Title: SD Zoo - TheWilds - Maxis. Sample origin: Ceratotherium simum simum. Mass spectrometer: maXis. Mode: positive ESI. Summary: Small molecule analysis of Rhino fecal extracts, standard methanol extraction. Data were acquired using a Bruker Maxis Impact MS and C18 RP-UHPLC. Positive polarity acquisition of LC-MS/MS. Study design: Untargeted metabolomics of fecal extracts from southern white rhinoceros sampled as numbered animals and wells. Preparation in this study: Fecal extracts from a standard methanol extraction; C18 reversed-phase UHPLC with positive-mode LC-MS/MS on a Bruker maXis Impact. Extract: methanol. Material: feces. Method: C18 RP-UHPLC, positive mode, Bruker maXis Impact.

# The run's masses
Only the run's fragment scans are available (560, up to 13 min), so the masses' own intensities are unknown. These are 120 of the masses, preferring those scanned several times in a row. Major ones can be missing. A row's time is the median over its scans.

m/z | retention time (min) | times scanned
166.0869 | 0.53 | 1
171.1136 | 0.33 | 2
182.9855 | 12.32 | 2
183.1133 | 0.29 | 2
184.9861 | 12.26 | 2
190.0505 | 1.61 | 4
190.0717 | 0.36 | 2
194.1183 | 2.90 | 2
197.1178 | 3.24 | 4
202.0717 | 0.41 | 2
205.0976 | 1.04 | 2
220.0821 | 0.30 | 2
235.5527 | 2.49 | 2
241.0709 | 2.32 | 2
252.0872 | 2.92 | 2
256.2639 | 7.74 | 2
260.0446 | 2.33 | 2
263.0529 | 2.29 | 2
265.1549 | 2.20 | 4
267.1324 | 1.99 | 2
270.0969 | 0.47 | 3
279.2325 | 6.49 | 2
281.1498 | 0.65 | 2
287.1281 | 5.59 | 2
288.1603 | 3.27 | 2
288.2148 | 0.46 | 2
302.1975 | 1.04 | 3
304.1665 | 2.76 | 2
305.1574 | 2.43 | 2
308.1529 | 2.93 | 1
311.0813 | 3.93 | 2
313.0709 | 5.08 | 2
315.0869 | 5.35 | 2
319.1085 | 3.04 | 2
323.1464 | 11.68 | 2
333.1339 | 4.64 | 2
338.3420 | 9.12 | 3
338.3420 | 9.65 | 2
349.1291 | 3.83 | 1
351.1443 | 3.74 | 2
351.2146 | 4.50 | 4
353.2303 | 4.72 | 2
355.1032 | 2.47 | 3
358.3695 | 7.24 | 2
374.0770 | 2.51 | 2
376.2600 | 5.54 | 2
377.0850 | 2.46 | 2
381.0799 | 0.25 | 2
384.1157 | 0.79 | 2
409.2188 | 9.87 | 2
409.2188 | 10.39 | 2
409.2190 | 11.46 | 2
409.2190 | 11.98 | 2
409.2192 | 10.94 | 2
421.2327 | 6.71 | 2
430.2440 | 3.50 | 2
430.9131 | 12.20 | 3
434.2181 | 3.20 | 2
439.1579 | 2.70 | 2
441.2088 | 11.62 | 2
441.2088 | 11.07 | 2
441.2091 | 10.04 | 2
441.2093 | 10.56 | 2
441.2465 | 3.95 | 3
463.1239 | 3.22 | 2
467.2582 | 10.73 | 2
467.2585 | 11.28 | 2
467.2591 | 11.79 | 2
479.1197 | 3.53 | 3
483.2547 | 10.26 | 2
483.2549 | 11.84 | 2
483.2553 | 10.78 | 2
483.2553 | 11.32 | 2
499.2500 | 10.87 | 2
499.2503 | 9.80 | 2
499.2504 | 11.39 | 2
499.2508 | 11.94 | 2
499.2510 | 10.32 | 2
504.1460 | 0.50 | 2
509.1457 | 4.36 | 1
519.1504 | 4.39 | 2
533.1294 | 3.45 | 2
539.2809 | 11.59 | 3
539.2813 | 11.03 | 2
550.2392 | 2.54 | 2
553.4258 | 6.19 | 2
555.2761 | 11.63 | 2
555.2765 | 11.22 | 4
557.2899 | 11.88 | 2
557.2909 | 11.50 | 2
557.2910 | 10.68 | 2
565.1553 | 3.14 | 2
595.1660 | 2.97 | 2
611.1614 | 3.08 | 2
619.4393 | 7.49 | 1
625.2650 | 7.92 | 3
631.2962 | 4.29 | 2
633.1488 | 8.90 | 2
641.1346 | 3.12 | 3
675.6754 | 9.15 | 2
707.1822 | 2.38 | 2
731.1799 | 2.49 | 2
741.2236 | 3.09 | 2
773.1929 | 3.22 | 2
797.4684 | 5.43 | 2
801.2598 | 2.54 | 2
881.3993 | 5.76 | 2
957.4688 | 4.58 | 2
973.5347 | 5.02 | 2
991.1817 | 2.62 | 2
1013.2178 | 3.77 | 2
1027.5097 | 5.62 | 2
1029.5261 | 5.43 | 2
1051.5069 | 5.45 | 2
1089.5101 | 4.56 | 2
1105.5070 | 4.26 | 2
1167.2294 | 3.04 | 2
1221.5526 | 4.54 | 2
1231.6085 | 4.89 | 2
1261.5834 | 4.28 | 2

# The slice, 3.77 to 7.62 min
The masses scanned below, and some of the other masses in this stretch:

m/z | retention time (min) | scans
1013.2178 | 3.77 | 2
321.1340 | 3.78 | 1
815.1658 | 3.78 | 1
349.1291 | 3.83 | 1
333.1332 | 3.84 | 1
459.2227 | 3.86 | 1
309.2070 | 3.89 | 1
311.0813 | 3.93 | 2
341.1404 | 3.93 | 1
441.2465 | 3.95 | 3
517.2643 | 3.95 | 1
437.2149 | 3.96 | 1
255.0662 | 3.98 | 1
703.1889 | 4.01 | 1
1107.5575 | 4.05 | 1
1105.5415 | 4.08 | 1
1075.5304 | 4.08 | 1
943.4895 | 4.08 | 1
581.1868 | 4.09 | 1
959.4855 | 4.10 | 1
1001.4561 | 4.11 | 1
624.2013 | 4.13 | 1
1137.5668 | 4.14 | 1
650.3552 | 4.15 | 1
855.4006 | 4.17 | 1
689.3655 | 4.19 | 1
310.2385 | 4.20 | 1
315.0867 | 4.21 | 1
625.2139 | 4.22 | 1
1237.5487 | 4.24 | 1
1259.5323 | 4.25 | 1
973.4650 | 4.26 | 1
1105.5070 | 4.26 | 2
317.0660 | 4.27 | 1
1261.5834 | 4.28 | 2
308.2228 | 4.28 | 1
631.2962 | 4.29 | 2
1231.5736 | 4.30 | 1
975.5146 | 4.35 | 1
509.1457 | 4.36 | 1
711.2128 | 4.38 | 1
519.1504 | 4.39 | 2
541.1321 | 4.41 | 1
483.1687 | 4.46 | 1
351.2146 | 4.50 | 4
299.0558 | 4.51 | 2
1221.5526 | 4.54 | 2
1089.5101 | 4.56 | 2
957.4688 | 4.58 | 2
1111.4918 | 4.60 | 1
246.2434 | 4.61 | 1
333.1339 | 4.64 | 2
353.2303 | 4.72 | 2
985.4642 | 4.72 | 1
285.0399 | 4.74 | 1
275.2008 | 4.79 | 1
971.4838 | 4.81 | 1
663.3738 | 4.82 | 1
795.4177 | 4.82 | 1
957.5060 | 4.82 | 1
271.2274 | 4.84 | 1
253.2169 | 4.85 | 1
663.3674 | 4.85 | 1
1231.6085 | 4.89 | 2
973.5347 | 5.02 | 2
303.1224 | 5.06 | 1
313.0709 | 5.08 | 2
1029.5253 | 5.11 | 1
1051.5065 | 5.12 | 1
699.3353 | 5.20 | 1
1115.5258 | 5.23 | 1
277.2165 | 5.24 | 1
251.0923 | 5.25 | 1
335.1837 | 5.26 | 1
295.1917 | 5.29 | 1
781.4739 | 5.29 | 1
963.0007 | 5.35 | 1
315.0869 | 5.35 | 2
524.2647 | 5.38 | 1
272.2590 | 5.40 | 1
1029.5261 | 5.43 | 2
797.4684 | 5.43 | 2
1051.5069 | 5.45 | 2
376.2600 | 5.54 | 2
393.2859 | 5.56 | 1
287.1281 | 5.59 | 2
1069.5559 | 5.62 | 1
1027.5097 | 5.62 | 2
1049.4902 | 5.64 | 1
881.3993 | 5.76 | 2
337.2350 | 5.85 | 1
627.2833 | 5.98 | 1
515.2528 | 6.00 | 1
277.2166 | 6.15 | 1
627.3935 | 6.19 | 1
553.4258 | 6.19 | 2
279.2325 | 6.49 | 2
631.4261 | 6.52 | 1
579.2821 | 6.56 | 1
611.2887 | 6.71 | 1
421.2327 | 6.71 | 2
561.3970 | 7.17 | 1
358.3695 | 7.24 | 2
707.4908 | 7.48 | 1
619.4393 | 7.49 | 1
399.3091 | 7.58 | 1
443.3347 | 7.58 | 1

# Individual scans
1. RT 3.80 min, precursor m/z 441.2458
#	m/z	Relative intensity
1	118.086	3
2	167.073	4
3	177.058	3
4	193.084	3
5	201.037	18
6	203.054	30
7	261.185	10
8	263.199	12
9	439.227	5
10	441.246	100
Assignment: Best ion formula, uncertain: C21H38NaO8+. Estimated probability 0.67.
Annotated peaks: m/z 193.084 C9H14NaO3+ | m/z 201.037 C6H10NaO6+ | m/z 203.054 C6H12NaO6+ | m/z 261.185 C15H26NaO2+ (loss of C6H12O6) | m/z 263.199 C15H28NaO2+ (loss of C6H10O6) | m/z 441.246 C21H38NaO8+ (precursor)

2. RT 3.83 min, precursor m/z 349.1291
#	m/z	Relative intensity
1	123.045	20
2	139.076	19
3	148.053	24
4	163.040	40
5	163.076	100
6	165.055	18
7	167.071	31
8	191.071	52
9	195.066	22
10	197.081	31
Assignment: Best ion formula, uncertain: C18H21O7+. Estimated probability 0.62.
Structure candidates for C18H20O7 [M+H]+, most likely first: 0.16 COc1ccc(C=CC(=O)C2C(O)CC3(O)CC2OC3=O)cc1OC | 0.06 COc1ccc(C=CC(=O)C2CC3(O)CC(OC3=O)C2O)cc1OC | 0.78 other
Annotated peaks: m/z 123.045 C7H7O2+ | m/z 139.076 C8H11O2+ | m/z 148.053 C9H8O2+• | m/z 163.040 C9H7O3+ (loss of C9H14O4) | m/z 163.076 C10H11O2+ (loss of C8H10O5) | m/z 165.055 C9H9O3+ (loss of C9H12O4) | m/z 167.071 C9H11O3+ (loss of C9H10O4) | m/z 191.071 C11H11O3+ (loss of C7H10O4) | m/z 195.066 C10H11O4+ (loss of C8H10O3) | m/z 197.081 C10H13O4+ (loss of C8H8O3)

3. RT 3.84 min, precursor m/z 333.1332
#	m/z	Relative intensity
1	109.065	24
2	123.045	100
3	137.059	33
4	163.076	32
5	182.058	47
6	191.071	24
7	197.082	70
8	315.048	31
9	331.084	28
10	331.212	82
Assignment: Ion C18H21O6+, likely [M+H]+ of C18H20O6; structure open.

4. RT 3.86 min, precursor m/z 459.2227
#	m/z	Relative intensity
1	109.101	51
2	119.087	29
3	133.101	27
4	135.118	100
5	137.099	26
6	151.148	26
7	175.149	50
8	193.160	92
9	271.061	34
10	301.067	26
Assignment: Tentatively CC1=CC(=O)CC(C)(C)C1CCC(C)OC1OC(COC(=O)CC(=O)O)C(O)C(O)C1O or a related isomer (C22H34O10, [M+H]+). Estimated probability 0.65. Class: Fatty Acyls.
Annotated peaks: m/z 109.101 C8H13+ | m/z 135.118 C10H15+ | m/z 151.148 C11H19+ | m/z 175.149 C13H19+ | m/z 193.160 C13H21O+

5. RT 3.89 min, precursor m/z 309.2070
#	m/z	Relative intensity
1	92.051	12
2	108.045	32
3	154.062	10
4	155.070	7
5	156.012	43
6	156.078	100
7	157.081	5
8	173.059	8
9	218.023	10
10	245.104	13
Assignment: Small ions: 92.051 C6H6N+.

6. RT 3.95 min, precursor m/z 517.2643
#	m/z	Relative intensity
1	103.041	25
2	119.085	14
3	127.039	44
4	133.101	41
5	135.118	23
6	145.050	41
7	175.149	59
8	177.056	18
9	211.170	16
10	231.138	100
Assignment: Best ion formula, uncertain: C25H41O11+. This scan alone may not settle the call. Estimated probability 0.77.
Annotated peaks: m/z 103.041 C4H7O3+ | m/z 119.085 C9H11+ | m/z 127.039 C6H7O3+ | m/z 133.101 C10H13+ | m/z 135.118 C10H15+ | m/z 145.050 C6H9O4+ | m/z 175.149 C13H19+ | m/z 177.056 C10H9O3+ | m/z 211.170 C13H23O2+ | m/z 231.138 C15H19O2+

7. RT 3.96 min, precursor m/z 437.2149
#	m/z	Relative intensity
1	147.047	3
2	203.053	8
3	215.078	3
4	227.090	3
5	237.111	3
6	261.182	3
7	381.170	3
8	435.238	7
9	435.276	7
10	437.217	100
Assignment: Best ion formula, uncertain: C21H34NaO8+.

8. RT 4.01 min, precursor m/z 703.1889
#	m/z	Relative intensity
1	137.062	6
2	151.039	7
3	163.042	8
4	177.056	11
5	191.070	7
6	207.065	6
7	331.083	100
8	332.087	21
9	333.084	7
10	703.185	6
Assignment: Best ion formula, uncertain: C33H35O17+. Estimated probability 0.52.
Annotated peaks: m/z 177.056 C10H9O3+ | m/z 207.065 C11H11O4+ | m/z 331.083 C17H15O7+ | m/z 333.084 C13H17O10+ | m/z 703.185 C33H35O17+ (precursor)

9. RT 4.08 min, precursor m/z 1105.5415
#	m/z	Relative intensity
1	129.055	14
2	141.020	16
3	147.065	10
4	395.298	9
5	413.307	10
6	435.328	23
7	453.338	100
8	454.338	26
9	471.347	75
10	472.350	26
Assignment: Tentatively CC1OC(OC2C(OC3C(OC4CCC5(C)C(CCC6(C)C5CC=C5C7CC(C)(C(=O)OC8OC(CO)C(O)C(O)C8O)CC(O)C7(C)CCC56C)C4(C)CO)OC(C(=O)O)C(O)C3O)OCC(O)C2O)C(O)C(O)C1O or a related isomer (C53H84O24, [M+H]+). Estimated probability 0.52.
Annotated peaks: m/z 129.055 C6H9O3+ | m/z 141.020 C6H5O4+ | m/z 395.298 C27H39O2+ | m/z 413.307 C27H41O3+ | m/z 435.328 C30H43O2+ | m/z 453.338 C30H45O3+ | m/z 471.347 C30H47O4+

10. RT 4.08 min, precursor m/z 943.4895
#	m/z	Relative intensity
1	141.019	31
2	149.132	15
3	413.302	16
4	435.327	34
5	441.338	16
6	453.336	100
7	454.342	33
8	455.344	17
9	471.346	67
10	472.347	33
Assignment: Best ion formula, uncertain: C47H75O19+. This scan alone may not settle the call.

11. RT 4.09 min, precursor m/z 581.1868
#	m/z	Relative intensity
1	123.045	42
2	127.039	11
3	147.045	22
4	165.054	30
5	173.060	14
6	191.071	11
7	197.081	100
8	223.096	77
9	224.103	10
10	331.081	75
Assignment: Best ion formula, uncertain: C27H33O14+. Estimated probability 0.56.
Annotated peaks: m/z 123.045 C7H7O2+ | m/z 127.039 C6H7O3+ | m/z 147.045 C9H7O2+ | m/z 173.060 C11H9O2+ | m/z 191.071 C11H11O3+ | m/z 197.081 C10H13O4+ | m/z 331.081 C17H15O7+

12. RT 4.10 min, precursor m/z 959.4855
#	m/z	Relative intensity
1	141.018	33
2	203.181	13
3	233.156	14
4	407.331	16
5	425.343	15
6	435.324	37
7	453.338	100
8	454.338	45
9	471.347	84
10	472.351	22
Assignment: Tentatively CC1(C)CCC2(C(=O)OC3OC(CO)C(O)C(O)C3O)CCC3(C)C(=CCC4C5(C)CC(O)C(OC6OC(C(=O)O)C(O)C(OC7OCC(O)C(O)C7O)C6O)C(C)(CO)C5CCC43C)C2C1 or a related isomer (C47H74O20, [M+H]+). Estimated probability 0.52.
Structure candidates for C47H74O20 [M+H]+, most likely first: 0.10 CC1(C)CCC2(C(=O)OC3OC(CO)C(O)C(O)C3O)CCC3(C)C(=CCC4C5(C)CC(O)C(OC6OC(C(=O)O)C(O)C(OC7OCC(O)C(O)C7O)C6O)C(C)(CO)C5CCC43C)C2C1 | 0.90 other
Annotated peaks: m/z 141.018 C6H5O4+ | m/z 203.181 C15H23+ | m/z 233.156 C15H21O2+ | m/z 407.331 C29H43O+ | m/z 425.343 C29H45O2+ | m/z 453.338 C30H45O3+ | m/z 471.347 C30H47O4+

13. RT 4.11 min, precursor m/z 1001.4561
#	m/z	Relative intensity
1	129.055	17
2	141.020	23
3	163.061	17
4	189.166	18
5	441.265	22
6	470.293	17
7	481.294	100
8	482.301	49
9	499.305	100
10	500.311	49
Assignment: Best ion formula, uncertain: C48H73O22+. Estimated probability 0.65.
Annotated peaks: m/z 129.055 C6H9O3+ | m/z 163.061 C6H11O5+ | m/z 189.166 C14H21+ | m/z 441.265 C27H37O5+ | m/z 470.293 C25H42O8+• | m/z 481.294 C37H37+ | m/z 482.301 C37H38+• | m/z 499.305 C37H39O+ | m/z 500.311 C37H40O+•

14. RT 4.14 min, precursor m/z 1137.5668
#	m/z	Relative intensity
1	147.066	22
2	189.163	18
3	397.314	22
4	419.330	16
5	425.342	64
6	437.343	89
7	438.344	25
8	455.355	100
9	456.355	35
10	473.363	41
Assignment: Ion C54H89O25+, likely [M+H]+ of C54H88O25; structure open. Estimated probability 0.76. Class: Prenol lipids.
Annotated peaks: m/z 147.066 C6H11O4+ | m/z 397.314 C27H41O2+ | m/z 425.342 C29H45O2+ | m/z 437.343 C30H45O2+ | m/z 455.355 C30H47O3+ | m/z 473.363 C30H49O4+

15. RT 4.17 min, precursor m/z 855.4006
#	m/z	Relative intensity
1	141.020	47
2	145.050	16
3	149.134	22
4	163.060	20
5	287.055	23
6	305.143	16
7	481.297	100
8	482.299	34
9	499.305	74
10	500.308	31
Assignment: Best ion formula, uncertain: C42H63O18+. Estimated probability 0.53.
Annotated peaks: m/z 141.020 C6H5O4+ | m/z 145.050 C6H9O4+ | m/z 149.134 C11H17+ | m/z 163.060 C6H11O5+ | m/z 287.055 C15H11O6+ | m/z 481.297 C30H41O5+

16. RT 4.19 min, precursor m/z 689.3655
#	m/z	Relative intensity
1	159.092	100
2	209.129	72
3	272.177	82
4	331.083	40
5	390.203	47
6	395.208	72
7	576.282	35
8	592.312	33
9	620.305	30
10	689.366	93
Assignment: Small ions: 159.092 C10H11N2+. Possible markers: 159.092 (tryptophan immonium).

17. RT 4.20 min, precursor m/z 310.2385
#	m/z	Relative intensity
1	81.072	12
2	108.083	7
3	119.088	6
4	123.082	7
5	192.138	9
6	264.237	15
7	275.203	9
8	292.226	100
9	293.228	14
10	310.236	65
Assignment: Small ions: 123.082 C8H11O+.

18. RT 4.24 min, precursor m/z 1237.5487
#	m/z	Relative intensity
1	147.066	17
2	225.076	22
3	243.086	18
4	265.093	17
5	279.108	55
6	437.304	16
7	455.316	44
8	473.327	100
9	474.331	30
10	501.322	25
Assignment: Ion C57H89O29+, likely [M+H]+ of C57H88O29; structure open. Estimated probability 0.90. Class: Prenol lipids.
Structure candidates for C57H88O29 [M+H]+, most likely first: 0.05 CC1OC(OC2C(OC(=O)C34CCC(C)(C)CC3C3=CCC5C6(C)CC(O)C(OC7OC(C(=O)O)C(O)C(O)C7O)C(C)(C(=O)O)C6CCC5(C)C3(C)CC4O)OCC(O)C2O)C(O)C(O)C1OC1OCC(O)C(OC2OCC(O)(CO)C2O)C1O (in silico) | 0.04 CC1OC(OC2C(OC(=O)C34CCC(C)(C)CC3C3=CCC5C6(C)CC(O)C(OC7OC(C(=O)O)C(O)C(O)C7O)C(C)(C(=O)O)C6CCC5(C)C3(C)CC4O)OCC(O)C2O)C(O)C(OC2OCC(O)(CO)C2O)C1OC1OCC(O)C(O)C1O | 0.03 CC1OC(OC2C(OC(=O)C34CCC(C)(C)CC3C3=CCC5C6(C)CC(O)C(OC7OC(C(=O)O)C(O)C(O)C7O)C(C)(C(=O)O)C6CCC5(C)C3(C)CC4O)OCC(O)C2O)C(O)C(OC2OCC(O)C(O)C2O)C1OC1OCC(O)C(O)C1O | 0.88 other
Annotated peaks: m/z 147.066 C6H11O4+ | m/z 225.076 C11H13O5+ | m/z 243.086 C11H15O6+ | m/z 265.093 C10H17O8+ | m/z 279.108 C11H19O8+ | m/z 455.316 C29H43O4+ | m/z 473.327 C29H45O5+ | m/z 501.322 C30H45O6+

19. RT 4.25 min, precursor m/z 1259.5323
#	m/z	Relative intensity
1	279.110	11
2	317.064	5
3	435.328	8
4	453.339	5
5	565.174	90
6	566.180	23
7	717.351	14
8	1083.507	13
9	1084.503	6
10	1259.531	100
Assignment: Comes out with scan 18, and together they fit one molecule, C57H88O29, as [M+H]+ there and [M+Na]+ here. The ion is then C57H88NaO29+.

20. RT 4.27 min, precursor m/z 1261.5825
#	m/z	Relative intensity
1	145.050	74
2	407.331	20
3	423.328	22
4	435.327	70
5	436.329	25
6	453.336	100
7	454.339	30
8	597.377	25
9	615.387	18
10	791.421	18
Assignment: Tentatively Ladyginoside D, CC1(C)CCC2(C(=O)OC3OC(COC4OC(CO)C(OC5OC(CO)C(O)C(O)C5O)C(O)C4O)C(O)C(O)C3O)CCC3(C)C(=CCC4C5(C)CCC(OC6OC(C(=O)O)C(OC7OC(CO)C(O)C(O)C7O)C(O)C6O)C(C)(CO)C5CCC43C)C2C1 or a related isomer (C60H96O30, [M+H-2H2O]+). Estimated probability 0.51.
Annotated peaks: m/z 145.050 C6H9O4+ | m/z 407.331 C29H43O+ | m/z 423.328 C29H43O2+ | m/z 435.327 C30H43O2+ | m/z 453.336 C30H45O3+ | m/z 791.421 C42H63O14+

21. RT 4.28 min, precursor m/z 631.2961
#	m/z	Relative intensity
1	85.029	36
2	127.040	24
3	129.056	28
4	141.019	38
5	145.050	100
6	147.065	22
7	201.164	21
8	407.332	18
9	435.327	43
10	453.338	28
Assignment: Small ions: 129.056 C6H9O3+, 127.040 C6H7O3+, 85.029 C4H5O2+.

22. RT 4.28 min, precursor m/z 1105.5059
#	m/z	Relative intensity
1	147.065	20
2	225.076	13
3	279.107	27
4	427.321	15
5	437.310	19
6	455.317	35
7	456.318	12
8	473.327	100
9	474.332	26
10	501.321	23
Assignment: Tentatively CC1OC(OC2C(OC(=O)C34CCC(C)(C)CC3C3=CCC5C6(C)CC(O)C(OC7OC(C(=O)O)C(O)C(O)C7O)C(C)(C(=O)O)C6CCC5(C)C3(C)CC4O)OCC(O)C2O)C(O)C(O)C1OC1OCC(O)C(O)C1O or a related isomer (C52H80O25, [M+H]+). Estimated probability 0.52. Class: Prenol lipids.
Structure candidates for C52H80O25 [M+H]+, most likely first: 0.26 CC1OC(OC2C(OC(=O)C34CCC(C)(C)CC3C3=CCC5C6(C)CC(O)C(OC7OC(C(=O)O)C(O)C(O)C7O)C(C)(C(=O)O)C6CCC5(C)C3(C)CC4O)OCC(O)C2O)C(O)C(O)C1OC1OCC(O)C(O)C1O | 0.06 CC1OC(OC2COC(OC3C(OC(=O)C45CCC(C)(C)CC4C4=CCC6C7(C)CC(O)C(OC8OC(C(=O)O)C(O)C(O)C8O)C(C)(C(=O)O)C7CCC6(C)C4(C)CC5O)OCC(O)C3O)C(O)C2O)C(O)C(O)C1O | 0.68 other
Annotated peaks: m/z 225.076 C11H13O5+ | m/z 427.321 C28H43O3+ | m/z 437.310 C29H41O3+ | m/z 455.317 C29H43O4+ | m/z 473.327 C29H45O5+

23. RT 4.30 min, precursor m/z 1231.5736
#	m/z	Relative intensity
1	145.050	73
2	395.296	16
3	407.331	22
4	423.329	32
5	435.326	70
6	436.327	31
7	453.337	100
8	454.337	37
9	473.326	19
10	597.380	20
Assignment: No annotation.

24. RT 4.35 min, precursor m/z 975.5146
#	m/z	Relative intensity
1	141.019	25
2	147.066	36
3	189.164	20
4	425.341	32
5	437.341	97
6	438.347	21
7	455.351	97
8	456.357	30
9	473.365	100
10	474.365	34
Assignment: Ion C48H79O20+, likely [M+H]+ of C48H78O20; structure open. Estimated probability 0.92.
Structure candidates for C48H78O20 [M+H]+, most likely first: 0.24 CC1OC(OC2C(OC3C(OC4CCC5(C)C(CCC6(C)C5CC=C5C7CC(C)(CO)C(O)C(O)C7(C)CCC56C)C4(C)CO)OC(C(=O)O)C(O)C3O)OC(CO)C(O)C2O)C(O)C(O)C1O | 0.76 other
Annotated peaks: m/z 141.019 C6H5O4+ | m/z 147.066 C6H11O4+ | m/z 189.164 C14H21+ | m/z 425.341 C29H45O2+ | m/z 437.341 C30H45O2+ | m/z 473.365 C30H49O4+

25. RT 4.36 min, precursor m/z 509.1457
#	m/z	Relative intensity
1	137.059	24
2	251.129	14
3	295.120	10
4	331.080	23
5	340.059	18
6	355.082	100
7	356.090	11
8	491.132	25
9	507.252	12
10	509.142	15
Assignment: Ion C27H25O10+, likely [M+H]+ of C27H24O10; structure open. This scan alone may not settle the call. Estimated probability 0.75.
Structure candidates for C27H24O10 [M+H]+, most likely first: 0.12 COc1cc(C2c3c(cc(OC)c(O)c3OC)-c3oc4cc(O)cc(O)c4c(=O)c3C2CO)ccc1O | 0.88 other
Annotated peaks: m/z 295.120 C15H19O6+ | m/z 340.059 C18H12O7+• | m/z 355.082 C19H15O7+ (loss of C8H10O3) | m/z 356.090 C19H16O7+• | m/z 509.142 C27H25O10+ (precursor)

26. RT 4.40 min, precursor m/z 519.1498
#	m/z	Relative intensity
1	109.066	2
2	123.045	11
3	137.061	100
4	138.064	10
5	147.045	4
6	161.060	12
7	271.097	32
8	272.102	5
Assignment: [M+H]+ of C25H26O12; probably 6'-Malonyl-3-Glu Medicarpin (NMR), COc1ccc2c(c1)OC1c3ccc(OC4OC(COC(=O)CC(=O)O)C(O)C(O)C4O)cc3OCC21 or a near isomer. Estimated probability 0.90.
Annotated peaks: m/z 123.045 C7H7O2+ | m/z 137.061 C8H9O2+ | m/z 161.060 C10H9O2+ | m/z 271.097 C16H15O4+

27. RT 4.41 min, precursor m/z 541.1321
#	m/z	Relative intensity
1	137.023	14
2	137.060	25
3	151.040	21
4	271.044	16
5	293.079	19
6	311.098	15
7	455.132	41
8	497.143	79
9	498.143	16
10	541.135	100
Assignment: Appears at about the same time as scan 26, and together they fit one molecule, C25H26O12, as [M+H]+ there and [M+Na]+ here. Tentatively 6'-Malonyl-3-Glu Medicarpin (NMR), COc1ccc2c(c1)OC1c3ccc(OC4OC(COC(=O)CC(=O)O)C(O)C(O)C4O)cc3OCC21 or a related isomer (C25H26O12, [M+Na]+). Estimated probability 0.62. Class: Isoflavonoids.
Annotated peaks: m/z 137.023 C7H5O3+ | m/z 137.060 C8H9O2+ | m/z 151.040 C8H7O3+ | m/z 271.044 C9H12NaO8+ | m/z 293.079 C16H14NaO4+ | m/z 455.132 C22H24NaO9+ (loss of C3H2O3) | m/z 497.143 C24H26NaO10+ (loss of CO2) | m/z 541.135 C25H26NaO12+ (precursor)

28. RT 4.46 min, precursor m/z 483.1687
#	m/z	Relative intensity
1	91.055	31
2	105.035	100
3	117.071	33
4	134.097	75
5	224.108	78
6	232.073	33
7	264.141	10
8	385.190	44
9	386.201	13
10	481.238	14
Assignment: Ion C25H28N2O6P+, likely [M+H]+ of C25H27N2O6P; structure open. Estimated probability 0.91.
Structure candidates for C25H27N2O6P [M+H]+, most likely first: 0.23 O=C(NC(Cc1ccccc1)C(=O)NC(COP(=O)(O)O)Cc1ccccc1)c1ccccc1 (in silico) | 0.77 other
Annotated peaks: m/z 91.055 C7H7+ | m/z 105.035 C7H5O+ | m/z 117.071 C9H9+ | m/z 134.097 C9H12N+ | m/z 224.108 C15H14NO+ | m/z 264.141 C18H18NO+

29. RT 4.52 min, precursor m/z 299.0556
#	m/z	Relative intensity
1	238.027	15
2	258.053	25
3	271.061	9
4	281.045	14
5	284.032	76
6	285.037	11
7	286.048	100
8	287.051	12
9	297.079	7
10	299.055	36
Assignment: Ion formula C16H11O6+; adduct and structure open. Estimated probability 0.99.
Annotated peaks: m/z 258.053 C14H10O5+• | m/z 271.061 C15H11O5+ (loss of CO) | m/z 281.045 C16H9O5+ (loss of H2O) | m/z 284.032 C15H8O6+• | m/z 286.048 C15H10O6+• | m/z 299.055 C16H11O6+ (precursor)

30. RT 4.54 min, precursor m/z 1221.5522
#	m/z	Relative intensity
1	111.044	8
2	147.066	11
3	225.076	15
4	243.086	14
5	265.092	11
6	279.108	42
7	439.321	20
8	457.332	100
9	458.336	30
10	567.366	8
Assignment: Tentatively CC1OC(OC2C(OC(=O)C34CCC(C)(C)CC3C3=CCC5C6(C)CC(O)C(OC7OC(C(=O)O)C(O)C(O)C7O)C(C)(C(=O)O)C6CCC5(C)C3(C)CC4)OCC(O)C2O)C(O)C(OC2OCC(O)(CO)C2O)C1OC1OCC(O)C(O)C1O or a related isomer (C57H88O28, [M+H]+). Estimated probability 0.52. Class: Prenol lipids.
Annotated peaks: m/z 111.044 C6H7O2+ | m/z 147.066 C6H11O4+ | m/z 225.076 C11H13O5+ | m/z 243.086 C11H15O6+ | m/z 265.092 C10H17O8+ | m/z 279.108 C11H19O8+ | m/z 439.321 C29H43O3+ | m/z 457.332 C29H45O4+

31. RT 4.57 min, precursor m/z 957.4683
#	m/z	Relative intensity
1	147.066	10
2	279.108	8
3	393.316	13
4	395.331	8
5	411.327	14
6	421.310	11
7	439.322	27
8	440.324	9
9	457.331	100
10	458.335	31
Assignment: Tentatively CC1OC(OC2C(OC(=O)C34CCC(C)(C)CC3C3=CCC5C6(C)CC(O)C(OC7OC(C(=O)O)C(O)C(O)C7O)C(C)(C(=O)O)C6CCC5(C)C3(C)CC4)OCC(O)C2O)C(O)C(O)C1O or a related isomer (C47H72O20, [M+H]+). Estimated probability 0.52. Class: Prenol lipids.
Structure candidates for C47H72O20 [M+H]+, most likely first: 0.41 CC1OC(OC2C(OC(=O)C34CCC(C)(C)CC3C3=CCC5C6(C)CC(O)C(OC7OC(C(=O)O)C(O)C(O)C7O)C(C)(C(=O)O)C6CCC5(C)C3(C)CC4)OCC(O)C2O)C(O)C(O)C1O | 0.03 Celosin H, CC1(C)CCC2(C(=O)OC3OC(CO)C(O)C(O)C3O)CCC3(C)C(=CCC4C5(C)CC(O)C(OC6OC(C(=O)O)C(O)C(OC7OCC(O)C(O)C7O)C6O)C(C)(C=O)C5CCC43C)C2C1 | 0.03 CC1OC(OC(=O)C23CCC(C)(C)CC2C2=CCC4C5(C)CC(O)C(OC6OC(C(=O)O)C(O)C(O)C6O)C(C)(C(=O)O)C5CCC4(C)C2(C)CC3)C(OC2OCC(O)C(O)C2O)C(O)C1O (in silico) | 0.53 other
Annotated peaks: m/z 147.066 C6H11O4+ | m/z 279.108 C11H19O8+ | m/z 393.316 C28H41O+ | m/z 395.331 C28H43O+ | m/z 411.327 C28H43O2+ | m/z 421.310 C29H41O2+ | m/z 439.322 C29H43O3+ | m/z 457.331 C29H45O4+

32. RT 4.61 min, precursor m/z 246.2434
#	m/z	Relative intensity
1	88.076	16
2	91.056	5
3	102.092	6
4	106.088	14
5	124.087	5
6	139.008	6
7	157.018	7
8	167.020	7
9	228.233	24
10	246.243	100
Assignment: Ion formula C14H32NO2+; adduct and structure open. Estimated probability 0.96.
Structure candidates, most likely first: 0.23 Myristic acid, CCCCCCCCCCCCCC(=O)O as [M+NH4]+ | 0.13 2-[decyl(2-hydroxyethyl)amino]ethanol, CCCCCCCCCCN(CCO)CCO as [M+H]+ | 0.64 other
Annotated peaks: m/z 88.076 C4H10NO+ (loss of C10H22O) | m/z 102.092 C5H12NO+ (loss of C9H20O) | m/z 106.088 C4H12NO2+ (loss of C10H20) | m/z 228.233 C14H30NO+ (loss of H2O) | m/z 246.243 C14H32NO2+ (precursor)

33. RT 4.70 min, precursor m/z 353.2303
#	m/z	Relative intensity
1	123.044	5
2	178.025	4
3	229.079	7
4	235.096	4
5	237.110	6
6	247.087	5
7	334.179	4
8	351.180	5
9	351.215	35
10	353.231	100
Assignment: Unassigned.

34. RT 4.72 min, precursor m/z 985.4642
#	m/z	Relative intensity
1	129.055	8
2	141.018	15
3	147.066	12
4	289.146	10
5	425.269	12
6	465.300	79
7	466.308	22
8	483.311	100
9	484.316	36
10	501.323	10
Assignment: Ion C48H73O21+, likely [M+H]+ of C48H72O21; structure open. Estimated probability 0.86.
Structure candidates for C48H72O21 [M+H]+, most likely first: 0.10 CC1OC(OC2C(OC3C(OC4CCC5(C)C(CCC6(C)C5CC=C5C7CC8(C(=O)O)CC(OC8=O)C7(C)CCC56C)C4(C)CO)OC(C(=O)O)C(O)C3O)OC(CO)C(O)C2O)C(O)C(O)C1O (in silico) | 0.04 CC1OC(OC2C(OC3C(OC4CCC5(C)C(CCC6(C)C5CC(O)C5=C7CC(C)(C(=O)O)CC(=O)C=C7CCC56C)C4(C)CO)OC(C(=O)O)C(O)C3O)OC(CO)C(O)C2O)C(O)C(O)C1O | 0.86 other
Annotated peaks: m/z 129.055 C6H9O3+ | m/z 141.018 C6H5O4+ | m/z 147.066 C6H11O4+ | m/z 289.146 C17H21O4+ | m/z 425.269 C27H37O4+ | m/z 465.300 C30H41O4+ | m/z 466.308 C30H42O4+• | m/z 483.311 C30H43O5+ | m/z 501.323 C30H45O6+

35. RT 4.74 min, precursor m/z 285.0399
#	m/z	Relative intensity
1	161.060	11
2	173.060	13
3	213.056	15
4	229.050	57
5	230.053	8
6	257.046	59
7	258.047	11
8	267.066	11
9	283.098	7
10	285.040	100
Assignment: Candidate ion formulas, none certain: C15H9O6+, score 0.70. If right, neutral C15H8O6, [M+H]+. Assuming C15H9O6+: fragment formulas: 257.046 C14H9O5+, 229.050 C13H9O4+, 213.056 C13H9O3+. Mass differences fit CO to 257.046.

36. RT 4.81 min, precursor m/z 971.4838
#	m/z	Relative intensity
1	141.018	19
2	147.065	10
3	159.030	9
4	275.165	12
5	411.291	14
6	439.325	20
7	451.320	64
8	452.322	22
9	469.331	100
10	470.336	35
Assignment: Tentatively CC1OC(OC2C(OC3C(OC4CCC5(C)C(CCC6(C)C5CC=C5C7CC(C)(C(=O)O)CC(=O)C7(C)CCC56C)C4(C)CO)OC(C(=O)O)C(O)C3O)OC(CO)C(O)C2O)C(O)C(O)C1O or a related isomer (C48H74O20, [M+H]+). Estimated probability 0.51. Class: Prenol lipids.
Annotated peaks: m/z 141.018 C6H5O4+ | m/z 159.030 C6H7O5+ | m/z 275.165 C17H23O3+ | m/z 411.291 C27H39O3+ | m/z 439.325 C29H43O3+ | m/z 469.331 C30H45O4+

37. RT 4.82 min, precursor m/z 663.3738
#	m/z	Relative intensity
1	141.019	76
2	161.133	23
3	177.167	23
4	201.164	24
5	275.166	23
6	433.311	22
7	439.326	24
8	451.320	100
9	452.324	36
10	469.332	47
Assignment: Ion C36H55O11+, likely [M+H]+ of C36H54O11; structure open.

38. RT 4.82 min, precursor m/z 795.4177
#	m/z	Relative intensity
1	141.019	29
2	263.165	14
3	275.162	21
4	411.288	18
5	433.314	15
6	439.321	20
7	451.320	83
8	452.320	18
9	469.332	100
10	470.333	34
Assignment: Ion formula C41H63O15+; adduct and structure open. This ion alone may not settle the call.

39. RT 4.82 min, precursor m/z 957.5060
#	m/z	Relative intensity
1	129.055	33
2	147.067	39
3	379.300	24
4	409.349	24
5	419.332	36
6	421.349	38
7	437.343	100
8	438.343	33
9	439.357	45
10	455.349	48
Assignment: Ion C48H77O19+, likely [M+H]+ of C48H76O19; structure open. This scan alone may not settle the call. Estimated probability 0.91.
Annotated peaks: m/z 129.055 C6H9O3+ | m/z 147.067 C6H11O4+ | m/z 379.300 C27H39O+ | m/z 409.349 C29H45O+ | m/z 419.332 C30H43O+ | m/z 421.349 C30H45O+ | m/z 437.343 C30H45O2+

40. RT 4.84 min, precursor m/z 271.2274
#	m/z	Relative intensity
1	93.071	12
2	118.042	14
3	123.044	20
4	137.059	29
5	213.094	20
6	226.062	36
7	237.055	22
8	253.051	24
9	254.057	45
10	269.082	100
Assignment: Best ion formula, uncertain: C16H31O3+. The call may need more than this one scan. Much of the strong signal is not assigned to this ion.

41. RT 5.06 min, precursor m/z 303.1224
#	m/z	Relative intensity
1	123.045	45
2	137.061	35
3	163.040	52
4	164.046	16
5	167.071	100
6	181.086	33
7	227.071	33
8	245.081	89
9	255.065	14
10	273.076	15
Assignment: Best ion formula, uncertain: C17H19O5+. Estimated probability 0.79.
Structure candidates for C17H18O5 [M+H]+, most likely first: 0.08 3-(2-Hydroxy-3,4-dimethoxyphenyl)-7-chromanol, COc1ccc(C2COc3cc(O)ccc3C2)c(O)c1OC | 0.06 COc1ccc(C2COc3cc(O)ccc3C2)c(OC)c1O | 0.05 Sphaerosin, COc1c(O)ccc(C2COc3cc(O)ccc3C2)c1OC | 0.04 5'-Methoxyvestitol, COc1cc(O)c(C2COc3cc(O)ccc3C2)cc1OC | 0.03 COc1cc(C2COc3cc(O)ccc3C2)cc(O)c1OC | 0.74 other
Annotated peaks: m/z 123.045 C7H7O2+ (loss of C10H12O3) | m/z 137.061 C8H9O2+ (loss of C9H10O3) | m/z 163.040 C9H7O3+ (loss of C8H12O2) | m/z 167.071 C9H11O3+ (loss of C8H8O2) | m/z 181.086 C10H13O3+ (loss of C7H6O2) | m/z 227.071 C14H11O3+ (loss of C3H8O2) | m/z 245.081 C14H13O4+ (loss of C3H6O) | m/z 273.076 C15H13O5+ (loss of C2H6)

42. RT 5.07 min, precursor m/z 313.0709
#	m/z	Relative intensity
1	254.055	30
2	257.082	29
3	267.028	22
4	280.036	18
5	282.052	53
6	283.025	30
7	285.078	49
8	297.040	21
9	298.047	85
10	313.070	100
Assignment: Candidate ion formulas, none certain: C9H17N2O8S+, score 0.10. Mass differences fit CO to 285.078.

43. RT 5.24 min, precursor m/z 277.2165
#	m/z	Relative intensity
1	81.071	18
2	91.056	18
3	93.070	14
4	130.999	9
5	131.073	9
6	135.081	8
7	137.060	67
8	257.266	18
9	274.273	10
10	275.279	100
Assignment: Best ion formula, uncertain: C18H29O2+. The call may need more than this one scan. Much of the strong signal is not assigned to this ion.

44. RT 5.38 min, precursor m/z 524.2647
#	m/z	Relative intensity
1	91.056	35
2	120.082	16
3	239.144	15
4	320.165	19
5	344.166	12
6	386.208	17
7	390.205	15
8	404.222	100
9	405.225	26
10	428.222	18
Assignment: Best ion formula, uncertain: C30H38NO7+. Estimated probability 0.54.
Structure candidates for C30H37NO7 [M+H]+, most likely first: 0.15 19,20-Epoxycytochalasin D, C=C1C(C)C2C(Cc3ccccc3)NC(=O)C23C(C=CCC(C)C(=O)C(C)(O)C2OC2C3OC(C)=O)C1O | 0.07 HY-N8385, CC(=O)OC1C2OC2C(C)(O)C(=O)C(C)CC=CC2C(O)C(C)=C(C)C3C(Cc4ccccc4)NC(=O)C213 | 0.78 other
Annotated peaks: m/z 91.056 C7H7+ | m/z 120.082 C8H10N+ | m/z 239.144 C17H19O+ | m/z 320.165 C21H22NO2+ | m/z 344.166 C23H22NO2+ (loss of C7H16O5) | m/z 390.205 C22H30O6+• | m/z 404.222 C23H32O6+• | m/z 428.222 C25H32O6+•

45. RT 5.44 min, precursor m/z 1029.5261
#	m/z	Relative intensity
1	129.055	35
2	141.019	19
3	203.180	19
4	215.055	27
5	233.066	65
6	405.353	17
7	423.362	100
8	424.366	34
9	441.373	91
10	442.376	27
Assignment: 3-(4'O-Malonyl)Rha(1-2)Gal(1-2)GluA-Soyasaponenol B( NMR), CC1OC(OC2C(OC3C(OC4CCC5(C)C(CCC6(C)C5CC=C5C7CC(C)(C)CC(O)C7(C)CCC56C)C4(C)CO)OC(C(=O)O)C(O)C3O)OC(CO)C(O)C2O)C(O)C(O)C1OC(=O)CC(=O)O or a close isomer (C51H80O21, [M+H]+). Estimated probability 0.91. Class: Prenol lipids.
Structure candidates for C51H80O21 [M+H]+, most likely first: 0.13 3-(4'O-Malonyl)Rha(1-2)Gal(1-2)GluA-Soyasaponenol B( NMR), CC1OC(OC2C(OC3C(OC4CCC5(C)C(CCC6(C)C5CC=C5C7CC(C)(C)CC(O)C7(C)CCC56C)C4(C)CO)OC(C(=O)O)C(O)C3O)OC(CO)C(O)C2O)C(O)C(O)C1OC(=O)CC(=O)O | 0.04 Pisumsaponin I, CC1OC(OC2C(OC3C(OC4CCC5(C)C(CCC6(C)C5CC=C5C7CC(C)(C)CC(OC(=O)CC(=O)O)C7(C)CCC56C)C4(C)CO)OC(C(=O)O)C(O)C3O)OC(CO)C(O)C2O)C(O)C(O)C1O | 0.83 other
Annotated peaks: m/z 129.055 C6H9O3+ | m/z 141.019 C6H5O4+ | m/z 203.180 C15H23+ | m/z 215.055 C9H11O6+ | m/z 233.066 C9H13O7+ | m/z 405.353 C30H45+ | m/z 423.362 C30H47O+ | m/z 441.373 C30H49O2+

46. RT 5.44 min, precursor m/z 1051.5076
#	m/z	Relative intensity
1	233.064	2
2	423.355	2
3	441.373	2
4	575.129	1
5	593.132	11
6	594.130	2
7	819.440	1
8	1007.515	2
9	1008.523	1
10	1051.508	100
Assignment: Comes out with scan 45, and the two masses fit one molecule, C51H80O21, as [M+H]+ there and [M+Na]+ here. So this ion is probably C51H80NaO21+.

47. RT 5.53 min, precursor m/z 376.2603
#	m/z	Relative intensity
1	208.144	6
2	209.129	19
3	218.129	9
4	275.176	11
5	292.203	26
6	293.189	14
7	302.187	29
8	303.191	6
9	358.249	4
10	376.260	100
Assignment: Ion formula C21H34N3O3+; adduct and structure open. Estimated probability 0.94. Class: Benzene and substituted derivatives.
Annotated peaks: m/z 209.129 C11H17N2O2+ (loss of C10H17NO) | m/z 218.129 C12H16N3O+ (loss of C9H18O2) | m/z 275.176 C16H23N2O2+ (loss of C5H11NO) | m/z 292.203 C16H26N3O2+ (loss of C5H8O) | m/z 293.189 C16H25N2O3+ (loss of C5H9N) | m/z 302.187 C17H24N3O2+ (loss of C4H10O) | m/z 358.249 C21H32N3O2+ (loss of H2O) | m/z 376.260 C21H34N3O3+ (precursor)

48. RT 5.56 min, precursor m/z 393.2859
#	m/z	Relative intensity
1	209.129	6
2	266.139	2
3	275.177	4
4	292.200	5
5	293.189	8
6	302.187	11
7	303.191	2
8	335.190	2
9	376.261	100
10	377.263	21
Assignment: Tentatively CC(C)(C)C(=O)Nc1cc(NC(=O)C(C)(C)C)cc(NC(=O)C(C)(C)C)c1 (C21H33N3O3, [M+NH4]+). Estimated probability 0.66.
Structure candidates for C21H33N3O3 [M+NH4]+, most likely first: 0.66 CC(C)(C)C(=O)Nc1cc(NC(=O)C(C)(C)C)cc(NC(=O)C(C)(C)C)c1 | 0.05 N-[3,5-bis(2-methylbutanoylamino)phenyl]-2-methylbutanamide, CCC(C)C(=O)Nc1cc(NC(=O)C(C)CC)cc(NC(=O)C(C)CC)c1 | 0.29 other
Annotated peaks: m/z 209.129 C11H17N2O2+ (loss of C10H20N2O) | m/z 293.189 C16H25N2O3+ (loss of C5H12N2) | m/z 376.261 C21H34N3O3+ (loss of NH3)

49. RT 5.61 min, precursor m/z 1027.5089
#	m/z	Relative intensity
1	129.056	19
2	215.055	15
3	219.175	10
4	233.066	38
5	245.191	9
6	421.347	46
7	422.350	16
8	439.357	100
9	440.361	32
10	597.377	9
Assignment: Small ions: 129.056 C6H9O3+.

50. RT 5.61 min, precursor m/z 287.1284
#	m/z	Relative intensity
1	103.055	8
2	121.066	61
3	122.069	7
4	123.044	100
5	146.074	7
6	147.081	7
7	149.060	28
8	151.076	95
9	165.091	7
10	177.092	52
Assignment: Ion C17H19O4+, likely [M+H]+ of C17H18O4; structure open. Estimated probability 0.98.
Structure candidates for C17H18O4 [M+H]+, most likely first: 0.40 3-(2,4-dimethoxyphenyl)chroman-7-ol, COc1ccc(C2COc3cc(O)ccc3C2)c(OC)c1 | 0.05 COc1ccc(C2Oc3ccc(O)cc3C2C)c(OC)c1 | 0.55 other
Annotated peaks: m/z 103.055 C8H7+ (loss of C9H12O4) | m/z 121.066 C8H9O+ (loss of C9H10O3) | m/z 123.044 C7H7O2+ (loss of C10H12O2) | m/z 147.081 C10H11O+ (loss of C7H8O3) | m/z 149.060 C9H9O2+ (loss of C8H10O2) | m/z 151.076 C9H11O2+ (loss of C8H8O2) | m/z 177.092 C11H13O2+ (loss of C6H6O2)

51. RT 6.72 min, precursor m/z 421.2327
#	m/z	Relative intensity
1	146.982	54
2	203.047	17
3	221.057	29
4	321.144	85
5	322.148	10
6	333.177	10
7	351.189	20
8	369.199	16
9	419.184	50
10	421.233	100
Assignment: Ion C18H39NaO7P+, likely [M+Na]+ of C18H39O7P; structure open. Estimated probability 0.91. Class: Organic phosphoric acids and derivatives.
Structure candidates for C18H39O7P [M+Na]+, most likely first: 0.16 Tri(butoxyethyl)phosphate, CCCCOCCOP(=O)(OCCOCCCC)OCCOCCCC | 0.84 other
Annotated peaks: m/z 146.982 C2H5NaO4P+ | m/z 221.057 C6H15NaO5P+ | m/z 321.144 C12H27NaO6P+ (loss of C6H12O) | m/z 421.233 C18H39NaO7P+ (precursor)

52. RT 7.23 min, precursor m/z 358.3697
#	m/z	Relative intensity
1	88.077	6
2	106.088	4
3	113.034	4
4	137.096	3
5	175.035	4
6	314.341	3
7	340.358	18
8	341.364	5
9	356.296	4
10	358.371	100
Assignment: Best ion formula, uncertain: C22H48NO2+. This scan alone may not settle the call.

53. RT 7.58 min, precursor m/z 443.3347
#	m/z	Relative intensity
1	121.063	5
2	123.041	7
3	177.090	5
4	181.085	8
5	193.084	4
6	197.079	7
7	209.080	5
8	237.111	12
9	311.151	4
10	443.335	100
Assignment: No annotation.

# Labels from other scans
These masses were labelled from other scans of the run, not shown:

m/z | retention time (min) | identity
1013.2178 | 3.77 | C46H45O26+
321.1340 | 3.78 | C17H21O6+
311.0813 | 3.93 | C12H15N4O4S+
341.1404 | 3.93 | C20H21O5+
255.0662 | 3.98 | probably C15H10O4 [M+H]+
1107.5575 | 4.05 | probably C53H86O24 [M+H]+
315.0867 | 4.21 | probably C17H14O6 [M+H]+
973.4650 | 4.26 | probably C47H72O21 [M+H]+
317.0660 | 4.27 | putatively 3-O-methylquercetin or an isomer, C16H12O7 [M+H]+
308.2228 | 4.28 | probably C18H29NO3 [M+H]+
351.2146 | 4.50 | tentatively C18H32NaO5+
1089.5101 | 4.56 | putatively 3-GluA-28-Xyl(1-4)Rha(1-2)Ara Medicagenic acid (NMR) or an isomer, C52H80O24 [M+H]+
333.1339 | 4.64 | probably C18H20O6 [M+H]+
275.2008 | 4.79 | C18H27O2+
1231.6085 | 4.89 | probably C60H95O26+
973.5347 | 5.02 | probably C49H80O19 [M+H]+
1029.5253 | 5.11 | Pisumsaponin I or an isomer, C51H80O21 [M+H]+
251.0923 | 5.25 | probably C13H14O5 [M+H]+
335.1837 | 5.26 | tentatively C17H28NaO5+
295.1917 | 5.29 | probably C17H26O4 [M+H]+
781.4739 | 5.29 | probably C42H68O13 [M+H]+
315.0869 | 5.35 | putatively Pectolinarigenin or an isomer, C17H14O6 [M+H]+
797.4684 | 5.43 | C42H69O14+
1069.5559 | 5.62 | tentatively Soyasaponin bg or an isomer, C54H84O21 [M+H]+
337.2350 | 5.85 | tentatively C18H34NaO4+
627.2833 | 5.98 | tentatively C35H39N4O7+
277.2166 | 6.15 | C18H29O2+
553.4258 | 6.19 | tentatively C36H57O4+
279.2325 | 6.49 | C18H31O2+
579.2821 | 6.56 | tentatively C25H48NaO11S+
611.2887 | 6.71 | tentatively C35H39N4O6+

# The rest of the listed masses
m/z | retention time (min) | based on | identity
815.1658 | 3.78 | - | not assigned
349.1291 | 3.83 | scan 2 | tentatively C18H21O7+
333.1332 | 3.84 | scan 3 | probably C18H20O6 [M+H]+
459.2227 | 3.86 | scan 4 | tentatively CC1=CC(=O)CC(C)(C)C1CCC(C)OC1OC(COC(=O)CC(=O)O)C(O)C(O)C1O or an isomer, C22H34O10 [M+H]+
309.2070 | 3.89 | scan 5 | not assigned
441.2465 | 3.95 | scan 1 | tentatively C21H38NaO8+
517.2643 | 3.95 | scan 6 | tentatively C25H41O11+
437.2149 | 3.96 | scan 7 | tentatively C21H34NaO8+
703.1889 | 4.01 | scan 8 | tentatively C33H35O17+
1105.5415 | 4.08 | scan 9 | tentatively CC1OC(OC2C(OC3C(OC4CCC5(C)C(CCC6(C)C5CC=C5C7CC(C)(C(=O)OC8OC(CO)C(O)C(O)C8O)CC(O)C7(C)CCC56C)C4(C)CO)OC(C(=O)O)C(O)C3O)OCC(O)C2O)C(O)C(O)C1O or an isomer, C53H84O24 [M+H]+
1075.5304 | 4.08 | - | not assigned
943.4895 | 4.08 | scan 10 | tentatively C47H75O19+
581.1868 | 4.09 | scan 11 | tentatively C27H33O14+
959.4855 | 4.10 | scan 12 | tentatively CC1(C)CCC2(C(=O)OC3OC(CO)C(O)C(O)C3O)CCC3(C)C(=CCC4C5(C)CC(O)C(OC6OC(C(=O)O)C(O)C(OC7OCC(O)C(O)C7O)C6O)C(C)(CO)C5CCC43C)C2C1 or an isomer, C47H74O20 [M+H]+
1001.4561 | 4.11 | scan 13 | tentatively C48H73O22+
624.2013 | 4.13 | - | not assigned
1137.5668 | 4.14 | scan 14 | probably C54H88O25 [M+H]+
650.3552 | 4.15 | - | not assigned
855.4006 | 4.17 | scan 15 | tentatively C42H63O18+
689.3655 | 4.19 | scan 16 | not assigned
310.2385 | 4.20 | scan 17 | not assigned
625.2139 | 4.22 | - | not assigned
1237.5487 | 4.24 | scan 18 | probably C57H88O29 [M+H]+
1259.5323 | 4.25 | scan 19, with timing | probably [M+Na]+ of the molecule that gives 1237.5487 (C57H88O29)
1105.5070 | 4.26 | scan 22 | tentatively CC1OC(OC2C(OC(=O)C34CCC(C)(C)CC3C3=CCC5C6(C)CC(O)C(OC7OC(C(=O)O)C(O)C(O)C7O)C(C)(C(=O)O)C6CCC5(C)C3(C)CC4O)OCC(O)C2O)C(O)C(O)C1OC1OCC(O)C(O)C1O or an isomer, C52H80O25 [M+H]+
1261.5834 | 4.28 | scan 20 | tentatively Ladyginoside D or an isomer, C60H96O30 [M+H-2H2O]+
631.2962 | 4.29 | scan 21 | not assigned
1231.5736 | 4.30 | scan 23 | not assigned
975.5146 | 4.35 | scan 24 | probably C48H78O20 [M+H]+
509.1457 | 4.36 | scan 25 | probably C27H24O10 [M+H]+
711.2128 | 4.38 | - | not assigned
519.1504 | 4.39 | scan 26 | likely 6'-Malonyl-3-Glu Medicarpin (NMR) or an isomer, C25H26O12 [M+H]+
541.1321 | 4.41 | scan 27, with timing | probably [M+Na]+ of the molecule that gives 519.1504 (likely 6'-Malonyl-3-Glu Medicarpin (NMR) or an isomer)
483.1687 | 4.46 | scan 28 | probably C25H27N2O6P [M+H]+
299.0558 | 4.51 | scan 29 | C16H11O6+
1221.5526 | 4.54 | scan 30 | tentatively CC1OC(OC2C(OC(=O)C34CCC(C)(C)CC3C3=CCC5C6(C)CC(O)C(OC7OC(C(=O)O)C(O)C(O)C7O)C(C)(C(=O)O)C6CCC5(C)C3(C)CC4)OCC(O)C2O)C(O)C(OC2OCC(O)(CO)C2O)C1OC1OCC(O)C(O)C1O or an isomer, C57H88O28 [M+H]+
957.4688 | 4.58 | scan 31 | tentatively CC1OC(OC2C(OC(=O)C34CCC(C)(C)CC3C3=CCC5C6(C)CC(O)C(OC7OC(C(=O)O)C(O)C(O)C7O)C(C)(C(=O)O)C6CCC5(C)C3(C)CC4)OCC(O)C2O)C(O)C(O)C1O or an isomer, C47H72O20 [M+H]+
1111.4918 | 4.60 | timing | probably [M+Na]+ of the molecule that gives 1089.5101 (C52H80O24)
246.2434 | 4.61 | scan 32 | C14H32NO2+
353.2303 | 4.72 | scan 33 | not assigned
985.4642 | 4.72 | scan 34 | probably C48H72O21 [M+H]+
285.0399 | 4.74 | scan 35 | not assigned
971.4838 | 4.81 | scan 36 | tentatively CC1OC(OC2C(OC3C(OC4CCC5(C)C(CCC6(C)C5CC=C5C7CC(C)(C(=O)O)CC(=O)C7(C)CCC56C)C4(C)CO)OC(C(=O)O)C(O)C3O)OC(CO)C(O)C2O)C(O)C(O)C1O or an isomer, C48H74O20 [M+H]+
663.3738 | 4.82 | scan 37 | probably C36H54O11 [M+H]+
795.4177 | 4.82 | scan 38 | probably C41H63O15+
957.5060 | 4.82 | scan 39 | probably C48H76O19 [M+H]+
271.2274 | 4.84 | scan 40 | tentatively C16H31O3+ (the spectrum may be mixed)
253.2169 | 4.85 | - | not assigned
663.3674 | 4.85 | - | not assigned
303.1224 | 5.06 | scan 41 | tentatively C17H19O5+
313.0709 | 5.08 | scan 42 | not assigned
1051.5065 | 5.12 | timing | probably [M+Na]+ of the molecule that gives 1029.5253 (Pisumsaponin I or an isomer)
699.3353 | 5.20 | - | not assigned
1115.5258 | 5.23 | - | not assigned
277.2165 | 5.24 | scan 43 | tentatively C18H29O2+ (the spectrum may be mixed)
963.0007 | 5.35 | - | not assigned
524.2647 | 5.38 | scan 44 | tentatively C30H38NO7+
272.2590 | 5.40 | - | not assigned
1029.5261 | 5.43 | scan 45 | 3-(4'O-Malonyl)Rha(1-2)Gal(1-2)GluA-Soyasaponenol B( NMR) or an isomer, C51H80O21 [M+H]+
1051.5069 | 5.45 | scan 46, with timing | probably [M+Na]+ of the molecule that gives 1029.5261 (C51H80O21)
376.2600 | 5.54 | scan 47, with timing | probably [M+H]+ of the molecule that gives 393.2859 (C21H33N3O3), usually a lab contaminant
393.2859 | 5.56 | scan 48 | tentatively CC(C)(C)C(=O)Nc1cc(NC(=O)C(C)(C)C)cc(NC(=O)C(C)(C)C)c1, C21H33N3O3 [M+NH4]+, usually a lab contaminant
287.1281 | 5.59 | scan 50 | probably C17H18O4 [M+H]+
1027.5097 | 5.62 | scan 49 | not assigned
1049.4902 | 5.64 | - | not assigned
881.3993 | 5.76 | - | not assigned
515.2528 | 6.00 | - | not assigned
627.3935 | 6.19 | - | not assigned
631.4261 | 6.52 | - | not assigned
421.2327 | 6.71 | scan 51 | probably C18H39O7P [M+Na]+
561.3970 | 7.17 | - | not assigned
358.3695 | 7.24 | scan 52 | tentatively C22H48NO2+
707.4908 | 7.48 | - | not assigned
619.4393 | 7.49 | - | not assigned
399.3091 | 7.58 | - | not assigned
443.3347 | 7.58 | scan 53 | not assigned

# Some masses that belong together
- At 4.24 min, 2 masses probably come from one molecule, C57H88O29: 1237.5487 [M+H]+ and 1259.5323 [M+Na]+.
- At 4.39 min, 2 masses probably come from one molecule, likely 6'-Malonyl-3-Glu Medicarpin (NMR) or an isomer (C25H26O12): 519.1504 [M+H]+ and 541.1321 [M+Na]+.
- At 4.56 min, 2 masses probably come from one molecule, putatively 3-GluA-28-Xyl(1-4)Rha(1-2)Ara Medicagenic acid (NMR) or an isomer (C52H80O24): 1089.5101 [M+H]+ and 1111.4918 [M+Na]+.
- At 5.11 min, 2 masses probably come from one molecule, Pisumsaponin I or an isomer (C51H80O21): 1029.5253 [M+H]+ and 1051.5065 [M+Na]+.
- At 5.43 min, 2 masses probably come from one molecule, 3-(4'O-Malonyl)Rha(1-2)Gal(1-2)GluA-Soyasaponenol B( NMR) or an isomer (C51H80O21): 1029.5261 [M+H]+ and 1051.5069 [M+Na]+.
- At 5.56 min, 2 masses probably come from one molecule, tentatively CC(C)(C)C(=O)Nc1cc(NC(=O)C(C)(C)C)cc(NC(=O)C(C)(C)C)c1 (C21H33N3O3), usually a lab contaminant: 393.2859 [M+NH4]+ and 376.2600 [M+H]+.